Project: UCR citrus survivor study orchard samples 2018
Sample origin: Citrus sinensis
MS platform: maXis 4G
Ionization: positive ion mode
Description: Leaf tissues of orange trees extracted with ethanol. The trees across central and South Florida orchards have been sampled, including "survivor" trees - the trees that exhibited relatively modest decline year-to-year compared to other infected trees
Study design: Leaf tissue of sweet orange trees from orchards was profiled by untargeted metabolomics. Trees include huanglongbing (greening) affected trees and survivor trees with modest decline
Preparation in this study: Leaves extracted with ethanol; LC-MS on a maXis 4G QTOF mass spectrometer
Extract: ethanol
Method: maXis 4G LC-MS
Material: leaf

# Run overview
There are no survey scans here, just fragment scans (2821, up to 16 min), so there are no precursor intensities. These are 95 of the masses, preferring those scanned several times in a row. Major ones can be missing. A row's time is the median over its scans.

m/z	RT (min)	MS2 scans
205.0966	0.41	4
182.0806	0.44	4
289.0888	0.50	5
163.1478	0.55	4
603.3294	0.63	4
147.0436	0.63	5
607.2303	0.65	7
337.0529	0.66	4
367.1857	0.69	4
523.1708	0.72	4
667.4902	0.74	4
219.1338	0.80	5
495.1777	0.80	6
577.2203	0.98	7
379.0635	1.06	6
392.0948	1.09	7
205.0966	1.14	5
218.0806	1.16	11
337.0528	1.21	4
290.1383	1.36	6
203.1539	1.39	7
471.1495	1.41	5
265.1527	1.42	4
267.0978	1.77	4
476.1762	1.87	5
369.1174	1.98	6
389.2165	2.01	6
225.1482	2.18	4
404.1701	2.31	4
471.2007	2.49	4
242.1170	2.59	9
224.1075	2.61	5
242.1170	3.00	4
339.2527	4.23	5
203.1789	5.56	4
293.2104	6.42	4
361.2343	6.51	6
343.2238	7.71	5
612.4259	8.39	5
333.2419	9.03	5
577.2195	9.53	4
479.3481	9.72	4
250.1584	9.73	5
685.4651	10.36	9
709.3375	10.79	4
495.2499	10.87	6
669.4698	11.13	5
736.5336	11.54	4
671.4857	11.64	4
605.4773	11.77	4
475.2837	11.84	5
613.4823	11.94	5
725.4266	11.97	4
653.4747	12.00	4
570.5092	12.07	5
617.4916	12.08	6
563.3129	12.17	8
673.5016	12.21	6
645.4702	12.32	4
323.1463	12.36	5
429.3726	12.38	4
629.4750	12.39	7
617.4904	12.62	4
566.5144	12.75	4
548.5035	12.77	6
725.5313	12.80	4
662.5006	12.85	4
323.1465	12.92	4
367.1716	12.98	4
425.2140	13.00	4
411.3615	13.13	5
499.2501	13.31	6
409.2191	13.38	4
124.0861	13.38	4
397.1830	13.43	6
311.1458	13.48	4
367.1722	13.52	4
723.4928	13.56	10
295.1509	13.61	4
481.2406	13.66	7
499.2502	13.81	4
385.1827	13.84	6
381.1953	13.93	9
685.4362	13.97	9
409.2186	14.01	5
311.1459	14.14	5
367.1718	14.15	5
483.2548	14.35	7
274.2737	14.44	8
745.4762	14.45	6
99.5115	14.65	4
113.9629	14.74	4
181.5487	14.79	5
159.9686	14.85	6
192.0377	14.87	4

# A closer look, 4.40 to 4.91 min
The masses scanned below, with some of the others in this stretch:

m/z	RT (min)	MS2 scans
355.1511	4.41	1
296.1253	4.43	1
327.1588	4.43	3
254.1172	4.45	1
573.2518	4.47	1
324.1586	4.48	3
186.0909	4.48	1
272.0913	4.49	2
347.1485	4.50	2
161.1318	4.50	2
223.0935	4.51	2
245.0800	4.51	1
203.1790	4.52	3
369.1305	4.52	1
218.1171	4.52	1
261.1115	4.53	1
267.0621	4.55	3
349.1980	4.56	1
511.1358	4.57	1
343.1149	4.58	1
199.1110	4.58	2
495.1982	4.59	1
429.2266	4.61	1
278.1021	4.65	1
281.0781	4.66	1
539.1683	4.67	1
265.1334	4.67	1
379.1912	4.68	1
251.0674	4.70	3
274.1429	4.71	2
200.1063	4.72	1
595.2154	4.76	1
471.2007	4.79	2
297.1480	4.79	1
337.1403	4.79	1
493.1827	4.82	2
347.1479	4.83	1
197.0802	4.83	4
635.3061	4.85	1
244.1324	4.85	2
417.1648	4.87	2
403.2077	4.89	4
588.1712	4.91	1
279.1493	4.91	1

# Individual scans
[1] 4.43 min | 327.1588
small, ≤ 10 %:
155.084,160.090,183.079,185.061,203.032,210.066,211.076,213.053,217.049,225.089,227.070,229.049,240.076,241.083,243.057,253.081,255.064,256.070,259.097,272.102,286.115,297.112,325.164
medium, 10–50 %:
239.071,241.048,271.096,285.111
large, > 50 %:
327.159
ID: Ion C20H23O4+, likely [M+H]+ of C20H22O4; structure open. This scan alone may not settle the call.
Possible structures for C20H22O4 [M+H]+ (probability): Dentatin, C=CC(C)(C)c1c2c(c(OC)c3ccc(=O)oc13)C=CC(C)(C)O2, p=17%; C=CC(C)(C)c1c(OC)c2c(c3ccc(=O)oc13)OC(C)(C)C=C2, p=8%; not listed, p=75%
Fragment ions: 155.084 C12H11+; 210.066 C14H10O2+•; 213.053 C13H9O3+; 217.049 C12H9O4+; 227.070 C14H11O3+; 229.049 C13H9O4+ (loss of C7H14); 241.048 C14H9O4+ (loss of C6H14); 255.064 C15H11O4+ (loss of C5H12); 271.096 C16H15O4+ (loss of C4H8); 285.111 C17H17O4+ (loss of C3H6); 297.112 C18H17O4+ (loss of C2H6); 327.159 C20H23O4+ (precursor)

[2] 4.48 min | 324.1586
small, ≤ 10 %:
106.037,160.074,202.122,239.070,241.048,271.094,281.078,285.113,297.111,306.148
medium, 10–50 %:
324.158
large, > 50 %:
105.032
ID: Tentative composition C20H22NO3+. This scan alone may not settle the call.
Fragment ions: 105.032 C7H5O+; 160.074 C10H10NO+; 202.122 C13H16NO+; 239.070 C15H11O3+ (loss of C5H11N); 324.158 C20H22NO3+ (precursor)

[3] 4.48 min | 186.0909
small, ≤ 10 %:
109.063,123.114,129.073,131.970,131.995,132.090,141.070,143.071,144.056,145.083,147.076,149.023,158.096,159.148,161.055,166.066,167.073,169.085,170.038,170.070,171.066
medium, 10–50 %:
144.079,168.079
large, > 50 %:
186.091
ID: Ion C12H12NO+, likely [M+H]+ of C12H11NO; structure open.
Fragment ions: 141.070 C11H9+ (loss of CH3NO); 144.056 C10H8O+•; 144.079 C10H10N+ (loss of C2H2O); 158.096 C11H12N+ (loss of CO); 168.079 C12H10N+ (loss of H2O); 186.091 C12H12NO+ (precursor)

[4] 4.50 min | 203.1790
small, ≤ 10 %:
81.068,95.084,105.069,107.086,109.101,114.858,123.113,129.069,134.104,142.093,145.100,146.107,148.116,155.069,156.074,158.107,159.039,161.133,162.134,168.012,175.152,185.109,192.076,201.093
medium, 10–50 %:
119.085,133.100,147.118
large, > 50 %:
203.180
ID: Composition C15H23+; not identified further. This scan alone may not settle the call.

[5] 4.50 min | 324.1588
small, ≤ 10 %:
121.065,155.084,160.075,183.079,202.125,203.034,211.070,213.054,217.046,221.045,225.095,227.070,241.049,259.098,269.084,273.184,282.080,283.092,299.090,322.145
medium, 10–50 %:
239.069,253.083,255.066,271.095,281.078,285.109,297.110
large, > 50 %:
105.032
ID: Tentative composition C20H22NO3+. This scan alone may not settle the call. Some main peaks are unassigned, so the spectrum may be mixed.

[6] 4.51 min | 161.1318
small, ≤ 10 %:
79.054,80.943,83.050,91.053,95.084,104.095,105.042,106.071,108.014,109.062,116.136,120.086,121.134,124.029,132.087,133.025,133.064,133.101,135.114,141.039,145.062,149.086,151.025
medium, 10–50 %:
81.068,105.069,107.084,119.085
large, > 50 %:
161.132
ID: Composition C12H17+; not identified further. This scan alone may not settle the call.
Fragment ions: 105.069 C8H9+ (loss of C4H8); 107.084 C8H11+ (loss of C4H6); 119.085 C9H11+ (loss of C3H6); 133.101 C10H13+ (loss of C2H4); 161.132 C12H17+ (precursor)

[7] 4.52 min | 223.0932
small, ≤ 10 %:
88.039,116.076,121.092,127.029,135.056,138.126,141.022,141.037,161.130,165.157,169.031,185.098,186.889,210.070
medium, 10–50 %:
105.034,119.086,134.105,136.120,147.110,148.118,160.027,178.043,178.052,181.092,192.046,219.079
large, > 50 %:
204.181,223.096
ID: Small ions: 88.039 C3H6NO2+. Formula: undetermined. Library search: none.

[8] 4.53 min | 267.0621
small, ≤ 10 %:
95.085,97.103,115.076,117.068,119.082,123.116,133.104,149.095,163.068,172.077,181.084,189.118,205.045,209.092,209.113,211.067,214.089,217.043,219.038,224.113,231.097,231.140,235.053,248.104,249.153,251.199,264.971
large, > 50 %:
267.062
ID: Composition C14H12NaO4+; not identified further. Another ion of the same compound would help confirm this.

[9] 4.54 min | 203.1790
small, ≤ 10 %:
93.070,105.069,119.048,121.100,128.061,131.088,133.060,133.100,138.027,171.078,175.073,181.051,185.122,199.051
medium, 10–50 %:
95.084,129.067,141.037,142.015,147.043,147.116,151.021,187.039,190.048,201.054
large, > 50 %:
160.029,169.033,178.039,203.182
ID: Neutral losses: C4H8 to 147.116. Small ions: 147.116 C11H15+, 133.100 C10H13+, 121.100 C9H13+, 105.069 C8H9+, 93.070 C7H9+. Formula: undetermined. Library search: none.

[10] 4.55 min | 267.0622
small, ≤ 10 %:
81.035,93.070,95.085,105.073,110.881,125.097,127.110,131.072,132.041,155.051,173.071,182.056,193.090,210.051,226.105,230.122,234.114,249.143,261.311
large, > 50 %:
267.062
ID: Composition C14H12NaO4+; not identified further. Another ion of the same compound would help confirm this.

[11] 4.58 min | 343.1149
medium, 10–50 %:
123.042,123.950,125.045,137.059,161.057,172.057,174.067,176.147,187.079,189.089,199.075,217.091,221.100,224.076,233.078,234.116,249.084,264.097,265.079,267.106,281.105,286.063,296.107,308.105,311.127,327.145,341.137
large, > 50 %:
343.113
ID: Tentative composition C17H20NaO6+.

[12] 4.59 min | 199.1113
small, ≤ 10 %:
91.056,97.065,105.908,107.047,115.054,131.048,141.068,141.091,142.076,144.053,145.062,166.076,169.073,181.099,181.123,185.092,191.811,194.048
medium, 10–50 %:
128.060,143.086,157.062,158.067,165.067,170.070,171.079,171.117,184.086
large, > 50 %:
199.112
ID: Composition C14H15O+; not identified further. This scan alone may not settle the call.

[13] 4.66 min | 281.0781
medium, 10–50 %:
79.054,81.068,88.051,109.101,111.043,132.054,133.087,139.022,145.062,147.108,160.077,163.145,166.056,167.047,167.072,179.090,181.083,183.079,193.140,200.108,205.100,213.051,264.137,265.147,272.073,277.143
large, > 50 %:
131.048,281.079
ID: Tentative composition C15H14NaO4+.

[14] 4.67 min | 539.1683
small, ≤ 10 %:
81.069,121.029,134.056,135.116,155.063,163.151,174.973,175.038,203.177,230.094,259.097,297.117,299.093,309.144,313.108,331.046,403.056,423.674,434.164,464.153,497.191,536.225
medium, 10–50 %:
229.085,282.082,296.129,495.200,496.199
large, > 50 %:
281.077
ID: Composition C30H28NaO8+; not identified further. This scan alone may not settle the call.
Fragment ions: 81.069 C6H9+; 121.029 C7H5O2+; 135.116 C10H15+; 175.038 C10H7O3+; 229.085 C14H13O3+; 281.077 C15H14NaO4+; 309.144 C18H22NaO3+

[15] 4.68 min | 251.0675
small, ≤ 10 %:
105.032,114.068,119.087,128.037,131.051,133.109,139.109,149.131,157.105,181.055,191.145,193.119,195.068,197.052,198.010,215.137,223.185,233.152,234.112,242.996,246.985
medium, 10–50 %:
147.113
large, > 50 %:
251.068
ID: Composition C14H12NaO3+; not identified further. Another ion of the same compound would help confirm this.

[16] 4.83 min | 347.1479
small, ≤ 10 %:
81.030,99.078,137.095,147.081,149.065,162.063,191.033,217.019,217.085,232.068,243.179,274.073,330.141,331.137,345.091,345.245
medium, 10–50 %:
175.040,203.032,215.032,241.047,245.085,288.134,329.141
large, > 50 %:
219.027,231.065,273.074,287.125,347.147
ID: Ion C19H23O6+, likely [M+H]+ of C19H22O6; structure open. Likely class: Coumarins and derivatives.
Fragment ions: 137.095 C9H13O+; 191.033 C10H7O4+; 203.032 C11H7O4+; 215.032 C12H7O4+; 217.085 C13H13O3+; 219.027 C11H7O5+; 231.065 C13H11O4+; 273.074 C15H13O5+ (loss of C4H10O); 288.134 C17H20O4+•; 347.147 C19H23O6+ (precursor)

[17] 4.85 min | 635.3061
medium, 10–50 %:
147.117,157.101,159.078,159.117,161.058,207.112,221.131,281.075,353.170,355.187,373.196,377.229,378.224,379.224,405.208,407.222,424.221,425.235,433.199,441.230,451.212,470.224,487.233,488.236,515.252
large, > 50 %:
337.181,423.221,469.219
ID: Small ions: 159.117 C12H15+, 157.101 C12H13+. Formula: undetermined. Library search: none.

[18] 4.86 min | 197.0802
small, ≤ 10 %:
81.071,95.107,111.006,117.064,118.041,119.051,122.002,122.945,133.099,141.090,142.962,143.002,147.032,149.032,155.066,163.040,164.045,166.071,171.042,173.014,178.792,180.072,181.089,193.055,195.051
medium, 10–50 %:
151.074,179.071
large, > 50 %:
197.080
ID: Composition C10H13O4+; not identified further. This scan alone may not settle the call.

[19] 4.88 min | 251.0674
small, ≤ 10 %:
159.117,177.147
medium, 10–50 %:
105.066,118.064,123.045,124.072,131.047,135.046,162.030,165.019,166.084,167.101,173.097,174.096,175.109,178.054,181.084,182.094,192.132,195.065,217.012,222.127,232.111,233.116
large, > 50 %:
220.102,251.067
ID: Composition C14H12NaO3+; not identified further. Another ion of the same compound would help confirm this. Some main peaks are unassigned, so the spectrum may be mixed.

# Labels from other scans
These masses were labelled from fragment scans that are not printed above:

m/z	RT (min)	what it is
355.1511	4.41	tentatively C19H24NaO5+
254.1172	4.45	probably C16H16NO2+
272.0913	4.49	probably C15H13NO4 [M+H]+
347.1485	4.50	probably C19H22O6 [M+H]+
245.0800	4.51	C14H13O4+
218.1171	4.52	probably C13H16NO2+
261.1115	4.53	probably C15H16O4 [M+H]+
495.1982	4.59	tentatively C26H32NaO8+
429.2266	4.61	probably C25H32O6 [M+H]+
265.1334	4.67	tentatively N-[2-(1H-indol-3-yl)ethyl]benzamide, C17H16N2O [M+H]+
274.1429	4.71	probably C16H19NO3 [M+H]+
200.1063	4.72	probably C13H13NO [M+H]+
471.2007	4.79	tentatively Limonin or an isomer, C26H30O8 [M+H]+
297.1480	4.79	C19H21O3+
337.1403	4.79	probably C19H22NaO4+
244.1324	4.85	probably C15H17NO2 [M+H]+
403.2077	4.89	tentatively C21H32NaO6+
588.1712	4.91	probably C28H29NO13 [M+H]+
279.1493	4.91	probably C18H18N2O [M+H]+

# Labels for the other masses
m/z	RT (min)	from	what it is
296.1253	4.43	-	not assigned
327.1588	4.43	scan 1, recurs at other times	probably C20H22O4 [M+H]+ (perhaps background, or a peak's tail)
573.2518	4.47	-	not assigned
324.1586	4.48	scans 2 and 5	tentatively C20H22NO3+
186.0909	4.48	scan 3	probably C12H11NO [M+H]+
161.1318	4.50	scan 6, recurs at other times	probably C12H17+ (perhaps background, or a peak's tail)
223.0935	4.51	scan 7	not assigned
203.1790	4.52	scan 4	probably C15H23+
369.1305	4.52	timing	probably [M+Na]+ of the molecule that gives 347.1485 (C19H22O6)
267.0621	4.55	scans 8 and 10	probably C14H12NaO4+
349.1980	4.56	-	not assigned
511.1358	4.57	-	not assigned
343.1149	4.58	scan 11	tentatively C17H20NaO6+
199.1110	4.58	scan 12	probably C14H15O+
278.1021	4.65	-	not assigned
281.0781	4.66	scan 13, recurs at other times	tentatively C15H14NaO4+ (perhaps background, or a peak's tail)
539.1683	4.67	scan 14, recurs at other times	probably C30H28NaO8+ (perhaps background, or a peak's tail)
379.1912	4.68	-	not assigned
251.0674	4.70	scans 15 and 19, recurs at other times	probably C14H12NaO3+ (perhaps background, or a peak's tail)
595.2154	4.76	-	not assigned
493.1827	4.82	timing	probably [M+Na]+ of the molecule that gives 471.2007 (tentatively Limonin or an isomer)
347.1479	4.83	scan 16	probably C19H22O6 [M+H]+
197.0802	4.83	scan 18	probably C10H13O4+
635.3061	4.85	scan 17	not assigned
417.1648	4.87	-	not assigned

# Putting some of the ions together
- At 4.50 min, 2 masses probably come from one molecule, C19H22O6: 347.1485 [M+H]+ and 369.1305 [M+Na]+.
- At 4.79 min, 2 masses probably come from one molecule, tentatively Limonin or an isomer (C26H30O8): 471.2007 [M+H]+ and 493.1827 [M+Na]+.